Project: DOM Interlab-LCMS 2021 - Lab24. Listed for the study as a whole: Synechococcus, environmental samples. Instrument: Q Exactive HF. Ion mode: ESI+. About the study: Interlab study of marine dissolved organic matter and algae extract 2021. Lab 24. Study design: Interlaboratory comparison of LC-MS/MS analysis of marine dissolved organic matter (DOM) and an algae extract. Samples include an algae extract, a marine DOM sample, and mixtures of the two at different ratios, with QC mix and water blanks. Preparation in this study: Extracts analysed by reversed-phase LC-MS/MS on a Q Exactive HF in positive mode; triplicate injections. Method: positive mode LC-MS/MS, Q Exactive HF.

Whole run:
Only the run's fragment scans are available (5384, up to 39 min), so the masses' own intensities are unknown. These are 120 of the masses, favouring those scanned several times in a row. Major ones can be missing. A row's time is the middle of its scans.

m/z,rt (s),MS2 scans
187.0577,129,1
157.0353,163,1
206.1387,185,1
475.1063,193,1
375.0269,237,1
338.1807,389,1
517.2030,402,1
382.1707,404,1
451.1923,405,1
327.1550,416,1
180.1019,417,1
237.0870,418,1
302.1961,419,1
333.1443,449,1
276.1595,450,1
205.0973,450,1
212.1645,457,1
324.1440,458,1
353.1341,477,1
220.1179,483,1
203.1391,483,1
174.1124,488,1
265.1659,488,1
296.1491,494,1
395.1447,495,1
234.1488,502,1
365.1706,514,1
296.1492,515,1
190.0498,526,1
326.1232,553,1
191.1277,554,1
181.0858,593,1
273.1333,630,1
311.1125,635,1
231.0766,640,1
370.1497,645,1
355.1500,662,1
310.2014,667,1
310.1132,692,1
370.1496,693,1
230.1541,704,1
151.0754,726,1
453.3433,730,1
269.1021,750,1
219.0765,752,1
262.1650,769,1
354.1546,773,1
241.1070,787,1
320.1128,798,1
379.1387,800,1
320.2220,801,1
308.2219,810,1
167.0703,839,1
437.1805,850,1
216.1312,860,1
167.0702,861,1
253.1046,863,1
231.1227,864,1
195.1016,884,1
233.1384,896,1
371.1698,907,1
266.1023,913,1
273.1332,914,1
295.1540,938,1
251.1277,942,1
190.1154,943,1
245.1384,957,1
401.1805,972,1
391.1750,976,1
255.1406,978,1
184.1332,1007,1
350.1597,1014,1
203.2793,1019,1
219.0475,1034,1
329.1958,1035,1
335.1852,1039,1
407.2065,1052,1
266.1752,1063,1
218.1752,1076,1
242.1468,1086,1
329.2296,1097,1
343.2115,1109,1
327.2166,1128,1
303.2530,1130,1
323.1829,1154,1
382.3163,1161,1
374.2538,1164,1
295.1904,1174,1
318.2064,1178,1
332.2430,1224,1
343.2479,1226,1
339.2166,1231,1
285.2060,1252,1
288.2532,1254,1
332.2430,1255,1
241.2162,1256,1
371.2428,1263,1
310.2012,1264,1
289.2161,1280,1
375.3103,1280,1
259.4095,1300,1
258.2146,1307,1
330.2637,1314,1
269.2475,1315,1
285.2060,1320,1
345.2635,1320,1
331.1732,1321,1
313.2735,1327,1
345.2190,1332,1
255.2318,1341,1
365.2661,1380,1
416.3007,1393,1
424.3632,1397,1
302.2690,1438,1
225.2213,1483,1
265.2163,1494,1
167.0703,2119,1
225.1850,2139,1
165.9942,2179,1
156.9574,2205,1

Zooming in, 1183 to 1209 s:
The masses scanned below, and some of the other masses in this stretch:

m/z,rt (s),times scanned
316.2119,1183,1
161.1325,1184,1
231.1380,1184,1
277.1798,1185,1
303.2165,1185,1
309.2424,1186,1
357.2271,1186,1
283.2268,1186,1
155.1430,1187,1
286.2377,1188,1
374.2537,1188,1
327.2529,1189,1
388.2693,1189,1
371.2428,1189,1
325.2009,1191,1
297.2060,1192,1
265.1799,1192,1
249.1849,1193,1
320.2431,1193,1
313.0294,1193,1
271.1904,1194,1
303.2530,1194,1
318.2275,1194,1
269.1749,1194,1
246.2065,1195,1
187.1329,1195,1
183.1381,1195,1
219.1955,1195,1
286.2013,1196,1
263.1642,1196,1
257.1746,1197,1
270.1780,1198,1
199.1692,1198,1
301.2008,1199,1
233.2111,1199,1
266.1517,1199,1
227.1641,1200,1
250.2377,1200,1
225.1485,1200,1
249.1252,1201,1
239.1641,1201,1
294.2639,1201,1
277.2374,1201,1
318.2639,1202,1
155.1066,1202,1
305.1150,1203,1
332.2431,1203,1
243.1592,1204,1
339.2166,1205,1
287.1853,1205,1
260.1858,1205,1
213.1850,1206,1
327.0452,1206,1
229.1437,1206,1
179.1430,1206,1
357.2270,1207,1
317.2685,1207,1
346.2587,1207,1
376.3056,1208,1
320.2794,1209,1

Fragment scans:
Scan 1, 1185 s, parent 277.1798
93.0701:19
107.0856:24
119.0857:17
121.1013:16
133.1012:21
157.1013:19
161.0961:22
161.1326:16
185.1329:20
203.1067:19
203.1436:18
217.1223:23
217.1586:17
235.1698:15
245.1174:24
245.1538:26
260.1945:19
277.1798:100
The ion is C17H25O3+. Confidence 1.00.
Peak formulas, by exact mass: 93.0701: C7H9+; 107.0856: C8H11+; 119.0857: C9H11+; 121.1013: C9H13+; 133.1012: C10H13+; 157.1013: C12H13+; 161.0961: C11H13O+; 161.1326: C12H17+; 185.1329: C14H17+; 203.1067: C13H15O2+; 203.1436: C14H19O+; 217.1223: C14H17O2+; 217.1586: C15H21O+; 235.1698: C15H23O2+; 245.1538: C16H21O2+; 277.1798: precursor

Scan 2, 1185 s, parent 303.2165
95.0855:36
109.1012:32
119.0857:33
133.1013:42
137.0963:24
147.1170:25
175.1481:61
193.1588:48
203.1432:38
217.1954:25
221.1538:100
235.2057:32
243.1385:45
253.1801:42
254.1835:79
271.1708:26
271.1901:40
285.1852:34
Ion C16H31O5+, likely [M+H]+ of C16H30O5; structure open. Confidence 0.97.
Peak formulas, by exact mass: 95.0855: C7H11+; 109.1012: C8H13+; 119.0857: C9H11+; 133.1013: C10H13+; 137.0963: C9H13O+; 147.1170: C11H15+; 175.1481: C13H19+; 193.1588: C13H21O+; 203.1432: C14H19O+; 221.1538: C14H21O2+; 253.1801: C15H25O3+; 271.1901: C15H27O4+

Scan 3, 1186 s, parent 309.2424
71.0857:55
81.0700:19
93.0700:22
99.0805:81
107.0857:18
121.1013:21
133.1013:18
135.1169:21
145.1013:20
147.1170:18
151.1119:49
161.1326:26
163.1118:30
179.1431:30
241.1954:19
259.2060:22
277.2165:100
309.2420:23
Level 3: related to FA 18:3;O, with +CH2 (+14.0157 Da). That gives C19H32O3 ([M+H]+). Treat the relationship as a lead only.
Peak formulas, by exact mass: 71.0857: C5H11+; 81.0700: C6H9+; 93.0700: C7H9+; 99.0805: C6H11O+; 107.0857: C8H11+; 121.1013: C9H13+; 133.1013: C10H13+; 135.1169: C10H15+; 145.1013: C11H13+; 147.1170: C11H15+; 151.1119: C10H15O+; 161.1326: C12H17+; 163.1118: C11H15O+; 179.1431: C12H19O+; 241.1954: C18H25+; 277.2165: C18H29O2+; 309.2420: precursor

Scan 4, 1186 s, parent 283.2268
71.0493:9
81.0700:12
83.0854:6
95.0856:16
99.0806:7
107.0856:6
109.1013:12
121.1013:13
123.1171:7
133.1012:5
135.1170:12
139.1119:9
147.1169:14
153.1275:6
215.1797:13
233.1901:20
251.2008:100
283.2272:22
The ion is C17H31O3+. Confidence 0.99.
Peak formulas, by exact mass: 71.0493: C4H7O+; 81.0700: C6H9+; 83.0854: C6H11+; 95.0856: C7H11+; 99.0806: C6H11O+; 107.0856: C8H11+; 109.1013: C8H13+; 121.1013: C9H13+; 123.1171: C9H15+; 133.1012: C10H13+; 135.1170: C10H15+; 139.1119: C9H15O+; 147.1169: C11H15+; 153.1275: C10H17O+; 215.1797: C16H23+; 233.1901: C16H25O+; 251.2008: C16H27O2+; 283.2272: precursor

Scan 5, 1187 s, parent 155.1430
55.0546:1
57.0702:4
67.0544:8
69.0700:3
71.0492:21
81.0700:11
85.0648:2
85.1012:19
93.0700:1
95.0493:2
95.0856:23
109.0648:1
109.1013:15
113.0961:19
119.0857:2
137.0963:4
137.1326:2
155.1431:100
The ion is C10H19O+. Confidence 1.00.
Peak formulas, by exact mass: 55.0546: C4H7+; 57.0702: C4H9+; 67.0544: C5H7+; 69.0700: C5H9+; 71.0492: C4H7O+; 81.0700: C6H9+; 85.0648: C5H9O+; 85.1012: C6H13+; 93.0700: C7H9+; 95.0856: C7H11+; 109.1013: C8H13+; 113.0961: C7H13O+; 137.1326: C10H17+; 155.1431: precursor

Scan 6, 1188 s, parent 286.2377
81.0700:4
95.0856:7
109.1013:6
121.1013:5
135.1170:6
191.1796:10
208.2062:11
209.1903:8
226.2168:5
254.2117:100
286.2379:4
Ion C16H32NO3+, likely [M+H]+ of C16H31NO3; structure open. Confidence 0.98.
Peak formulas, by exact mass: 81.0700: C6H9+; 95.0856: C7H11+; 109.1013: C8H13+; 121.1013: C9H13+; 135.1170: C10H15+; 191.1796: C14H23+; 208.2062: C14H26N+; 209.1903: C14H25O+; 226.2168: C14H28NO+; 254.2117: C15H28NO2+; 286.2379: precursor

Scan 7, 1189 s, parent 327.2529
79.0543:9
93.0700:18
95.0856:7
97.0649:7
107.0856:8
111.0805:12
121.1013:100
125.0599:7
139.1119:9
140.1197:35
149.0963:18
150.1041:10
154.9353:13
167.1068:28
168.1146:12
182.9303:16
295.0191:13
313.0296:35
Ion C19H35O4+, likely [M+H]+ of C19H34O4; structure open. Confidence 0.81.
Peak formulas, by exact mass: 79.0543: C6H7+; 93.0700: C7H9+; 95.0856: C7H11+; 97.0649: C6H9O+; 107.0856: C8H11+; 111.0805: C7H11O+; 121.1013: C9H13+; 125.0599: C7H9O2+; 139.1119: C9H15O+; 149.0963: C10H13O+; 150.1041: C10H14O+•; 167.1068: C10H15O2+

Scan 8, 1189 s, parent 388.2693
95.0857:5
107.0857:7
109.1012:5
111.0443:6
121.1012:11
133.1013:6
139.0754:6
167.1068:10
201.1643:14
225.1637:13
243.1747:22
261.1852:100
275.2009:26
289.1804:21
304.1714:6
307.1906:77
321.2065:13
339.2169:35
Ion C20H38NO6+, likely [M+NH4]+ of C20H34O6; structure open. Confidence 0.97.
Peak formulas, by exact mass: 95.0857: C7H11+; 107.0857: C8H11+; 109.1012: C8H13+; 111.0443: C6H7O2+; 121.1012: C9H13+; 133.1013: C10H13+; 139.0754: C8H11O2+; 167.1068: C10H15O2+; 201.1643: C15H21+; 225.1637: C17H21+; 243.1747: C17H23O+; 261.1852: C17H25O2+; 275.2009: C18H27O2+; 289.1804: C18H25O3+; 307.1906: C18H27O4+; 321.2065: C19H29O4+; 339.2169: C19H31O5+

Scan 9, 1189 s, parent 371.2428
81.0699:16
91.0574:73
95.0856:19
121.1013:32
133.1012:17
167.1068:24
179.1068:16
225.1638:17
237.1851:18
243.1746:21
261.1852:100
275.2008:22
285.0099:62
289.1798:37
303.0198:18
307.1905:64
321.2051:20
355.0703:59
Comes out with scan 8, and together they fit one molecule, C20H34O6, as [M+NH4]+ there and [M+H]+ here. So this ion is probably C20H35O6+.
Peak formulas, by exact mass: 81.0699: C6H9+; 95.0856: C7H11+; 121.1013: C9H13+; 133.1012: C10H13+; 167.1068: C10H15O2+; 179.1068: C11H15O2+; 225.1638: C17H21+; 237.1851: C15H25O2+; 243.1746: C17H23O+; 261.1852: C17H25O2+; 275.2008: C18H27O2+; 289.1798: C18H25O3+; 307.1905: C18H27O4+

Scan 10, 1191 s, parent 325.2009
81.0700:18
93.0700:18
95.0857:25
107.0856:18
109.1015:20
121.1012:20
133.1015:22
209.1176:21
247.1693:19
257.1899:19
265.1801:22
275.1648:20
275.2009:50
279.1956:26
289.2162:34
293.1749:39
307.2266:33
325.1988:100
Precursor loses CH4O to 293.1749, CH2O2 to 279.1956, C2H4O2 to 265.1801. Small ions: 133.1015 C10H13+, 121.1012 C9H13+, 109.1015 C8H13+, 107.0856 C8H11+, 95.0857 C7H11+, 93.0700 C7H9+, 81.0700 C6H9+. No formula scored well. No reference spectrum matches.

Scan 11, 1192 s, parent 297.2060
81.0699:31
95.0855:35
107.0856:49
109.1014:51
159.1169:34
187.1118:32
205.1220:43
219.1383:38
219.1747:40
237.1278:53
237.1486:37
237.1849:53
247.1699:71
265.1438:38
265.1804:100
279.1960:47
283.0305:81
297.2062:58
The ion is C17H29O4+. Confidence 0.99.
Peak formulas, by exact mass: 81.0699: C6H9+; 95.0855: C7H11+; 107.0856: C8H11+; 109.1014: C8H13+; 159.1169: C12H15+; 219.1383: C14H19O2+; 219.1747: C15H23O+; 237.1486: C14H21O3+; 237.1849: C15H25O2+; 247.1699: C16H23O2+; 265.1804: C16H25O3+; 279.1960: C17H27O3+; 297.2062: precursor

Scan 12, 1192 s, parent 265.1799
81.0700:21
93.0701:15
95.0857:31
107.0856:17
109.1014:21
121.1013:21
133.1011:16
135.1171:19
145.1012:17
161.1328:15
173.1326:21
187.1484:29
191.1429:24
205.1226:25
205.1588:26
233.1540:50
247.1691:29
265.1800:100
The ion is C16H25O3+. Confidence 1.00.
Peak formulas, by exact mass: 81.0700: C6H9+; 93.0701: C7H9+; 95.0857: C7H11+; 107.0856: C8H11+; 109.1014: C8H13+; 121.1013: C9H13+; 133.1011: C10H13+; 135.1171: C10H15+; 145.1012: C11H13+; 161.1328: C12H17+; 173.1326: C13H17+; 187.1484: C14H19+; 191.1429: C13H19O+; 205.1226: C13H17O2+; 205.1588: C14H21O+; 233.1540: C15H21O2+; 247.1691: C16H23O2+; 265.1800: precursor

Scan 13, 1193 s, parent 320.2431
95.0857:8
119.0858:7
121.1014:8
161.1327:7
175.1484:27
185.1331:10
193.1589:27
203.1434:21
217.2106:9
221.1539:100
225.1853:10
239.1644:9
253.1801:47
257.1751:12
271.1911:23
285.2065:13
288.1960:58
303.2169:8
Ion C16H34NO5+, likely [M+NH4]+ of C16H30O5; structure open. Confidence 0.99.
Peak formulas, by exact mass: 95.0857: C7H11+; 119.0858: C9H11+; 121.1014: C9H13+; 161.1327: C12H17+; 175.1484: C13H19+; 193.1589: C13H21O+; 203.1434: C14H19O+; 221.1539: C14H21O2+; 225.1853: C14H25O2+; 239.1644: C14H23O3+; 253.1801: C15H25O3+; 257.1751: C14H25O4+; 271.1911: C15H27O4+; 285.2065: C16H29O4+; 303.2169: C16H31O5+

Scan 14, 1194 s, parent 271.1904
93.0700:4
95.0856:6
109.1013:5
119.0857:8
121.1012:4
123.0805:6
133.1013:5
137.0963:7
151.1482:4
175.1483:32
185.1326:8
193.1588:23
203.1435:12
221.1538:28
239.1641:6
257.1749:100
The ion is C15H27O4+. Confidence 1.00.
Peak formulas, by exact mass: 93.0700: C7H9+; 95.0856: C7H11+; 109.1013: C8H13+; 119.0857: C9H11+; 121.1012: C9H13+; 123.0805: C8H11O+; 133.1013: C10H13+; 137.0963: C9H13O+; 151.1482: C11H19+; 175.1483: C13H19+; 185.1326: C14H17+; 193.1588: C13H21O+; 203.1435: C14H19O+; 221.1538: C14H21O2+; 239.1641: C14H23O3+; 257.1749: C14H25O4+

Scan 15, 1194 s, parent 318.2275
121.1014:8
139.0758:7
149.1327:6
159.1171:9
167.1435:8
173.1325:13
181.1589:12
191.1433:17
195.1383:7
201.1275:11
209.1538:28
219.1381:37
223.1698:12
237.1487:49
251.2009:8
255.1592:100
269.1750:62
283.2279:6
The ion is C16H32NO5+. Confidence 1.00.
Peak formulas, by exact mass: 121.1014: C9H13+; 139.0758: C8H11O2+; 149.1327: C11H17+; 159.1171: C12H15+; 167.1435: C11H19O+; 173.1325: C13H17+; 181.1589: C12H21O+; 191.1433: C13H19O+; 201.1275: C14H17O+; 209.1538: C13H21O2+; 219.1381: C14H19O2+; 223.1698: C14H23O2+; 237.1487: C14H21O3+; 255.1592: C14H23O4+; 269.1750: C15H25O4+

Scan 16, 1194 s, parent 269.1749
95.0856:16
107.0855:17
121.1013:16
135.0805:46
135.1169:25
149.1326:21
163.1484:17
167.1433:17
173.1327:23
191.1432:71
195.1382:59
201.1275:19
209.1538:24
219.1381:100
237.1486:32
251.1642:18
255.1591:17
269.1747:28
The ion is C15H25O4+. Confidence 1.00.
Peak formulas, by exact mass: 95.0856: C7H11+; 107.0855: C8H11+; 121.1013: C9H13+; 135.0805: C9H11O+; 135.1169: C10H15+; 149.1326: C11H17+; 163.1484: C12H19+; 167.1433: C11H19O+; 173.1327: C13H17+; 191.1432: C13H19O+; 195.1382: C12H19O2+; 201.1275: C14H17O+; 209.1538: C13H21O2+; 219.1381: C14H19O2+; 237.1486: C14H21O3+; 251.1642: C15H23O3+; 255.1591: C14H23O4+; 269.1747: precursor

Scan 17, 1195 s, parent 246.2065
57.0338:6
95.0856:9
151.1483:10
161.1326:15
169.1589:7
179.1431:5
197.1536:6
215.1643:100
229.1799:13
The ion is C13H28NO3+. Confidence 1.00.
Peak formulas, by exact mass: 57.0338: C3H5O+; 95.0856: C7H11+; 151.1483: C11H19+; 161.1326: C12H17+; 169.1589: C11H21O+; 179.1431: C12H19O+; 197.1536: C12H21O2+; 215.1643: C12H23O3+; 229.1799: C13H25O3+

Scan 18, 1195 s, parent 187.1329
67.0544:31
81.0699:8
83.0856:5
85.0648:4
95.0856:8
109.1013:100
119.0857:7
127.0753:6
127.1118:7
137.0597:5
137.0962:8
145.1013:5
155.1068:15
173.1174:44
Ion C10H19O3+, likely [M+H]+ of C10H18O3; structure open. Confidence 0.97.
Structure candidates for C10H18O3 [M+H]+, most likely first: 0.17 Methyl 9-oxononanoate, COC(=O)CCCCCCCC=O; 0.83 not listed
Peak formulas, by exact mass: 67.0544: C5H7+; 81.0699: C6H9+; 83.0856: C6H11+; 85.0648: C5H9O+; 95.0856: C7H11+; 109.1013: C8H13+; 119.0857: C9H11+; 127.0753: C7H11O2+; 127.1118: C8H15O+; 137.0962: C9H13O+; 155.1068: C9H15O2+; 173.1174: C9H17O3+

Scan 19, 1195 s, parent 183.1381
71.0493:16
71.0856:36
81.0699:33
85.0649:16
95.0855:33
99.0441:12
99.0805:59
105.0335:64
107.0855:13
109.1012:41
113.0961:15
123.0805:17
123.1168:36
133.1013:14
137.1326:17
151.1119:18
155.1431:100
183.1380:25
The ion is C11H19O2+. Possibly formed in the source. Confidence 1.00.
Peak formulas, by exact mass: 71.0493: C4H7O+; 71.0856: C5H11+; 81.0699: C6H9+; 85.0649: C5H9O+; 95.0855: C7H11+; 99.0441: C5H7O2+; 99.0805: C6H11O+; 107.0855: C8H11+; 109.1012: C8H13+; 113.0961: C7H13O+; 123.0805: C8H11O+; 123.1168: C9H15+; 133.1013: C10H13+; 137.1326: C10H17+; 151.1119: C10H15O+; 155.1431: C10H19O+; 183.1380: precursor

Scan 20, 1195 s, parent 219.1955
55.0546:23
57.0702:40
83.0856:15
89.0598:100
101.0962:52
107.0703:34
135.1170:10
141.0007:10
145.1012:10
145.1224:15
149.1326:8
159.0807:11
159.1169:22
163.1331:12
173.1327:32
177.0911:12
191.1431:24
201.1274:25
Ion C12H27O3+, likely [M+H]+ of C12H26O3; structure open. Confidence 0.94.
Peak formulas, by exact mass: 55.0546: C4H7+; 57.0702: C4H9+; 83.0856: C6H11+; 101.0962: C6H13O+; 107.0703: C4H11O3+; 135.1170: C10H15+; 145.1224: C8H17O2+; 149.1326: C11H17+; 163.1331: C8H19O3+

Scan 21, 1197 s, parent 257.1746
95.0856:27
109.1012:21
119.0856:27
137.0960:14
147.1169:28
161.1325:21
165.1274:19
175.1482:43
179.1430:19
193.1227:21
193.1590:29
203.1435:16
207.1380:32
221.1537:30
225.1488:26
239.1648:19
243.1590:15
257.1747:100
The ion is C14H25O4+. Confidence 1.00.
Peak formulas, by exact mass: 95.0856: C7H11+; 109.1012: C8H13+; 119.0856: C9H11+; 137.0960: C9H13O+; 147.1169: C11H15+; 161.1325: C12H17+; 165.1274: C11H17O+; 175.1482: C13H19+; 179.1430: C12H19O+; 193.1227: C12H17O2+; 193.1590: C13H21O+; 203.1435: C14H19O+; 207.1380: C13H19O2+; 221.1537: C14H21O2+; 225.1488: C13H21O3+; 239.1648: C14H23O3+; 243.1590: C13H23O4+; 257.1747: precursor

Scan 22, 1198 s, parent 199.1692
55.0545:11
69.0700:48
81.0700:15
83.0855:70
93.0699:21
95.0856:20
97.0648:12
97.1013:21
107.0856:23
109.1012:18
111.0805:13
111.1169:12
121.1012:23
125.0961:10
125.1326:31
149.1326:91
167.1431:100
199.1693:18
The ion is C12H23O2+. Confidence 1.00.
Peak formulas, by exact mass: 55.0545: C4H7+; 69.0700: C5H9+; 81.0700: C6H9+; 83.0855: C6H11+; 93.0699: C7H9+; 95.0856: C7H11+; 97.0648: C6H9O+; 97.1013: C7H13+; 107.0856: C8H11+; 109.1012: C8H13+; 111.0805: C7H11O+; 111.1169: C8H15+; 121.1012: C9H13+; 125.0961: C8H13O+; 125.1326: C9H17+; 149.1326: C11H17+; 167.1431: C11H19O+; 199.1693: precursor

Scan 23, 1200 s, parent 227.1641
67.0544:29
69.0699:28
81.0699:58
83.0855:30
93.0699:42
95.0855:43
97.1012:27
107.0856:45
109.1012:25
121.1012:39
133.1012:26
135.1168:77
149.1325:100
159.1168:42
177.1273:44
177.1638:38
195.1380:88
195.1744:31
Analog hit: Methyl jasmonate | CCC=CCC1C(=O)CCC1CC(=O)OC | [M+H]+ | delta +2.0157 | +H2. So [M+H]+ of C13H22O3. The formula is firmer than the structure.
Peak formulas, by exact mass: 67.0544: C5H7+; 69.0699: C5H9+; 81.0699: C6H9+; 83.0855: C6H11+; 93.0699: C7H9+; 95.0855: C7H11+; 97.1012: C7H13+; 107.0856: C8H11+; 109.1012: C8H13+; 121.1012: C9H13+; 133.1012: C10H13+; 135.1168: C10H15+; 149.1325: C11H17+; 177.1273: C12H17O+; 195.1380: C12H19O2+

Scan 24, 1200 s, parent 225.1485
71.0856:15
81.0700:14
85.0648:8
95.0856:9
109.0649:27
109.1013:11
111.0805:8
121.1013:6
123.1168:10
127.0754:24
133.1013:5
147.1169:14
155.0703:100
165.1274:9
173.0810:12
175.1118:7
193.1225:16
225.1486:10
The ion is C13H21O3+. Confidence 1.00.
Peak formulas, by exact mass: 71.0856: C5H11+; 81.0700: C6H9+; 85.0648: C5H9O+; 95.0856: C7H11+; 109.0649: C7H9O+; 109.1013: C8H13+; 111.0805: C7H11O+; 121.1013: C9H13+; 123.1168: C9H15+; 127.0754: C7H11O2+; 133.1013: C10H13+; 147.1169: C11H15+; 155.0703: C8H11O3+; 165.1274: C11H17O+; 175.1118: C12H15O+; 193.1225: C12H17O2+; 225.1486: precursor

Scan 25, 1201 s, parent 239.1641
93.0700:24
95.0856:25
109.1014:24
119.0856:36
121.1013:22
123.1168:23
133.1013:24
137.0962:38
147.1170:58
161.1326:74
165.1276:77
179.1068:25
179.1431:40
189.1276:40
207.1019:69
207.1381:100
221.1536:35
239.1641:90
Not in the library, but it fragments like Methyl jasmonate (CCC=CCC1C(=O)CCC1CC(=O)OC) offset by +14.0157 = +CH2. That gives C14H22O3 ([M+H]+). Likely change: one more CH2 (methylated form or homolog). Treat the relationship as a lead only.
Peak formulas, by exact mass: 93.0700: C7H9+; 95.0856: C7H11+; 109.1014: C8H13+; 119.0856: C9H11+; 121.1013: C9H13+; 123.1168: C9H15+; 133.1013: C10H13+; 137.0962: C9H13O+; 147.1170: C11H15+; 161.1326: C12H17+; 165.1276: C11H17O+; 179.1068: C11H15O2+; 179.1431: C12H19O+; 189.1276: C13H17O+; 207.1381: C13H19O2+; 221.1536: C14H21O2+; 239.1641: precursor

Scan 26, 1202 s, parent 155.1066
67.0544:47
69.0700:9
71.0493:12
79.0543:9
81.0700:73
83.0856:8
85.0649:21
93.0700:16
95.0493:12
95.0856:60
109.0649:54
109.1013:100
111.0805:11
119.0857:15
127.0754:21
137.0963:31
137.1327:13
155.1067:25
The ion is C9H15O2+. Confidence 1.00.
Peak formulas, by exact mass: 67.0544: C5H7+; 69.0700: C5H9+; 71.0493: C4H7O+; 79.0543: C6H7+; 81.0700: C6H9+; 83.0856: C6H11+; 85.0649: C5H9O+; 93.0700: C7H9+; 95.0493: C6H7O+; 95.0856: C7H11+; 109.0649: C7H9O+; 109.1013: C8H13+; 111.0805: C7H11O+; 119.0857: C9H11+; 127.0754: C7H11O2+; 137.0963: C9H13O+; 155.1067: precursor

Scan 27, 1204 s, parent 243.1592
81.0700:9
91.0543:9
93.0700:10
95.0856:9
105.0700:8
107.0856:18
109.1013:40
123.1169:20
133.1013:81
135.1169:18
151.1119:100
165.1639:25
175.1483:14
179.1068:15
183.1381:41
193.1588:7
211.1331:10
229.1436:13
The ion is C13H23O4+. Confidence 1.00.
Peak formulas, by exact mass: 81.0700: C6H9+; 91.0543: C7H7+; 93.0700: C7H9+; 95.0856: C7H11+; 105.0700: C8H9+; 107.0856: C8H11+; 109.1013: C8H13+; 123.1169: C9H15+; 133.1013: C10H13+; 135.1169: C10H15+; 151.1119: C10H15O+; 165.1639: C12H21+; 179.1068: C11H15O2+; 183.1381: C11H19O2+; 211.1331: C12H19O3+; 229.1436: C12H21O4+

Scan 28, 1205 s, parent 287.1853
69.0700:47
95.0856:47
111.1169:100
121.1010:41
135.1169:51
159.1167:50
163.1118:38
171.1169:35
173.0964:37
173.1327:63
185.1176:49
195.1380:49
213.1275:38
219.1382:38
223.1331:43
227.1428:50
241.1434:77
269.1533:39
Ion C15H27O5+, likely [M+H]+ of C15H26O5; structure open. Confidence 0.84.
Peak formulas, by exact mass: 69.0700: C5H9+; 95.0856: C7H11+; 111.1169: C8H15+; 121.1010: C9H13+; 135.1169: C10H15+; 159.1167: C12H15+; 171.1169: C13H15+; 173.0964: C12H13O+; 173.1327: C13H17+; 185.1176: C10H17O3+; 195.1380: C12H19O2+; 219.1382: C14H19O2+; 223.1331: C13H19O3+; 241.1434: C13H21O4+

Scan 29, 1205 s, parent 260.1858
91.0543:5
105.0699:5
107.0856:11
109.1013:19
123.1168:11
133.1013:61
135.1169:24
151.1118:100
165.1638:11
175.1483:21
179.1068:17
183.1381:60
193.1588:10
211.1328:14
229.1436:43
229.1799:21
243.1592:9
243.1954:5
The ion is C13H26NO4+. Confidence 1.00.
Peak formulas, by exact mass: 91.0543: C7H7+; 105.0699: C8H9+; 107.0856: C8H11+; 109.1013: C8H13+; 123.1168: C9H15+; 133.1013: C10H13+; 135.1169: C10H15+; 151.1118: C10H15O+; 165.1638: C12H21+; 179.1068: C11H15O2+; 183.1381: C11H19O2+; 211.1328: C12H19O3+; 229.1436: C12H21O4+; 243.1592: C13H23O4+

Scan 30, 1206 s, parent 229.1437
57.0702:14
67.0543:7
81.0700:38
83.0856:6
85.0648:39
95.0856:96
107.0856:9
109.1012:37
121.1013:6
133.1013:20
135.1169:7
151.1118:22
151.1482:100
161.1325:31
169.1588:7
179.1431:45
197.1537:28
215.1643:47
The ion is C12H21O4+. Confidence 0.96.
Peak formulas, by exact mass: 57.0702: C4H9+; 67.0543: C5H7+; 81.0700: C6H9+; 83.0856: C6H11+; 85.0648: C5H9O+; 95.0856: C7H11+; 107.0856: C8H11+; 109.1012: C8H13+; 121.1013: C9H13+; 133.1013: C10H13+; 135.1169: C10H15+; 151.1118: C10H15O+; 151.1482: C11H19+

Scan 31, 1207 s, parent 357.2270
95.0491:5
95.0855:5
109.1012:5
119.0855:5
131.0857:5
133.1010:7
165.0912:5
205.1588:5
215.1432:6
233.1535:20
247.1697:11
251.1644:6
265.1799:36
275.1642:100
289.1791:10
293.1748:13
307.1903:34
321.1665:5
Ion C19H33O6+, likely [M+H]+ of C19H32O6; structure open. Confidence 0.96.
Peak formulas, by exact mass: 95.0491: C6H7O+; 95.0855: C7H11+; 109.1012: C8H13+; 119.0855: C9H11+; 131.0857: C10H11+; 133.1010: C10H13+; 165.0912: C10H13O2+; 205.1588: C14H21O+; 247.1697: C16H23O2+; 251.1644: C15H23O3+; 265.1799: C16H25O3+; 275.1642: C17H23O3+; 289.1791: C18H25O3+; 293.1748: C17H25O4+; 307.1903: C18H27O4+

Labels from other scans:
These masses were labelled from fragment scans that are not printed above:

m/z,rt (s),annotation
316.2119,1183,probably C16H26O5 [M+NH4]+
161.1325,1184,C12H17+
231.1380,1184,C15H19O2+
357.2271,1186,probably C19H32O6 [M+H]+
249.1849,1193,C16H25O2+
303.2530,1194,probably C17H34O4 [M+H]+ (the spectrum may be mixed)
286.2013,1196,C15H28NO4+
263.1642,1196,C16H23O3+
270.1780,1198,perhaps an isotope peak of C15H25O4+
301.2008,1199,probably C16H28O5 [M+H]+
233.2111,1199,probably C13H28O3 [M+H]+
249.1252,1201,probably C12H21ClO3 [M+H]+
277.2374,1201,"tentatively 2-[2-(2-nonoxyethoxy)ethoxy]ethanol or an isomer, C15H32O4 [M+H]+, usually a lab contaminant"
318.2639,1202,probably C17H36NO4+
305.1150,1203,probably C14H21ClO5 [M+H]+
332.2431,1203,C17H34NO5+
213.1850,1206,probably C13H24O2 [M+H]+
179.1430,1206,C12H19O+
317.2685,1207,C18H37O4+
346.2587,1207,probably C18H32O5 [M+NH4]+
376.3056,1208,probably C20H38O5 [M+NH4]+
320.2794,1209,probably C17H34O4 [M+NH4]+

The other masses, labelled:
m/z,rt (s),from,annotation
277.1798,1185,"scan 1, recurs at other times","C17H25O3+ (perhaps background, or a peak's tail)"
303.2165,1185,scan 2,probably C16H30O5 [M+H]+
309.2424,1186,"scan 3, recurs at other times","probably C19H32O3 [M+H]+ (perhaps background, or a peak's tail)"
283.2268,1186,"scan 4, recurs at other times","C17H31O3+ (perhaps background, or a peak's tail)"
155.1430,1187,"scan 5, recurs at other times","C10H19O+ (perhaps background, or a peak's tail)"
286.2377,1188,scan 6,probably C16H31NO3 [M+H]+
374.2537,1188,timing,probably [M+NH4]+ of the molecule that gives 357.2271 (C19H32O6)
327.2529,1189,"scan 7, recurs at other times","probably C19H34O4 [M+H]+ (perhaps background, or a peak's tail)"
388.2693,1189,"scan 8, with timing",probably [M+NH4]+ of the molecule that gives 371.2428 (C20H34O6)
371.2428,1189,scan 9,probably C20H34O6 [M+H]+
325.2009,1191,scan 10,unlabelled
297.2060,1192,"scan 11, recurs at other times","C17H29O4+ (perhaps background, or a peak's tail)"
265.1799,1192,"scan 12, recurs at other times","C16H25O3+ (perhaps background, or a peak's tail)"
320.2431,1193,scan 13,probably C16H30O5 [M+NH4]+
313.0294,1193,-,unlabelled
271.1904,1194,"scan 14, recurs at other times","C15H27O4+ (perhaps background, or a peak's tail)"
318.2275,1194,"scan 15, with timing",probably [M+NH4]+ of the molecule that gives 301.2008 (C16H28O5)
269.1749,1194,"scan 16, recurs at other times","C15H25O4+ (perhaps background, or a peak's tail)"
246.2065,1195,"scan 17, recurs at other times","C13H28NO3+ (perhaps background, or a peak's tail)"
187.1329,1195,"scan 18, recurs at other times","probably C10H18O3 [M+H]+ (perhaps background, or a peak's tail)"
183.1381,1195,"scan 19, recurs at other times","C11H19O2+ (perhaps background, or a peak's tail)"
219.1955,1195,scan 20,probably C12H26O3 [M+H]+
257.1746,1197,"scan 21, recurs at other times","C14H25O4+ (perhaps background, or a peak's tail)"
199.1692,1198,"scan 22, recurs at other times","C12H23O2+ (perhaps background, or a peak's tail)"
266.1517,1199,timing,probably [M+NH4]+ of the molecule that gives 249.1252 (C12H21ClO3)
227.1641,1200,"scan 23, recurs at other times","probably C13H22O3 [M+H]+ (perhaps background, or a peak's tail)"
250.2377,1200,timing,probably [M+NH4]+ of the molecule that gives 233.2111 (C13H28O3)
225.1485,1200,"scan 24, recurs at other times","C13H21O3+ (perhaps background, or a peak's tail)"
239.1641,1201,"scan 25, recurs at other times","probably C14H22O3 [M+H]+ (perhaps background, or a peak's tail)"
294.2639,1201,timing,"probably [M+NH4]+ of the molecule that gives 277.2374 (tentatively 2-[2-(2-nonoxyethoxy)ethoxy]ethanol or an isomer), usually a lab contaminant"
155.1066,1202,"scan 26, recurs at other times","C9H15O2+ (perhaps background, or a peak's tail)"
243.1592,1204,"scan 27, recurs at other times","C13H23O4+ (perhaps background, or a peak's tail)"
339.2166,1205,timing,probably [M+H-H2O]+ of the molecule that gives 357.2270 (C19H32O6)
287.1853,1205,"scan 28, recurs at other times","probably C15H26O5 [M+H]+ (perhaps background, or a peak's tail)"
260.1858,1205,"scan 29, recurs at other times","C13H26NO4+ (perhaps background, or a peak's tail)"
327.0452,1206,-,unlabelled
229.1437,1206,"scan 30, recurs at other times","C12H21O4+ (perhaps background, or a peak's tail)"
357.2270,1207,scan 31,probably C19H32O6 [M+H]+

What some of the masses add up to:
- At 1186 s, 2 masses probably come from one molecule, C19H32O6: 357.2271 [M+H]+ and 374.2537 [M+NH4]+.
- At 1189 s, 2 masses probably come from one molecule, C20H34O6: 371.2428 [M+H]+ and 388.2693 [M+NH4]+.
- At 1199 s, 2 masses probably come from one molecule, C16H28O5: 301.2008 [M+H]+ and 318.2275 [M+NH4]+.
- At 1199 s, 2 masses probably come from one molecule, C13H28O3: 233.2111 [M+H]+ and 250.2377 [M+NH4]+.
- At 1201 s, 2 masses probably come from one molecule, C12H21ClO3: 249.1252 [M+H]+ and 266.1517 [M+NH4]+.
- At 1201 s, 2 masses probably come from one molecule, tentatively 2-[2-(2-nonoxyethoxy)ethoxy]ethanol or an isomer (C15H32O4), usually a lab contaminant: 277.2374 [M+H]+ and 294.2639 [M+NH4]+.
- At 1207 s, 2 masses probably come from one molecule, C19H32O6: 357.2270 [M+H]+ and 339.2166 [M+H-H2O]+.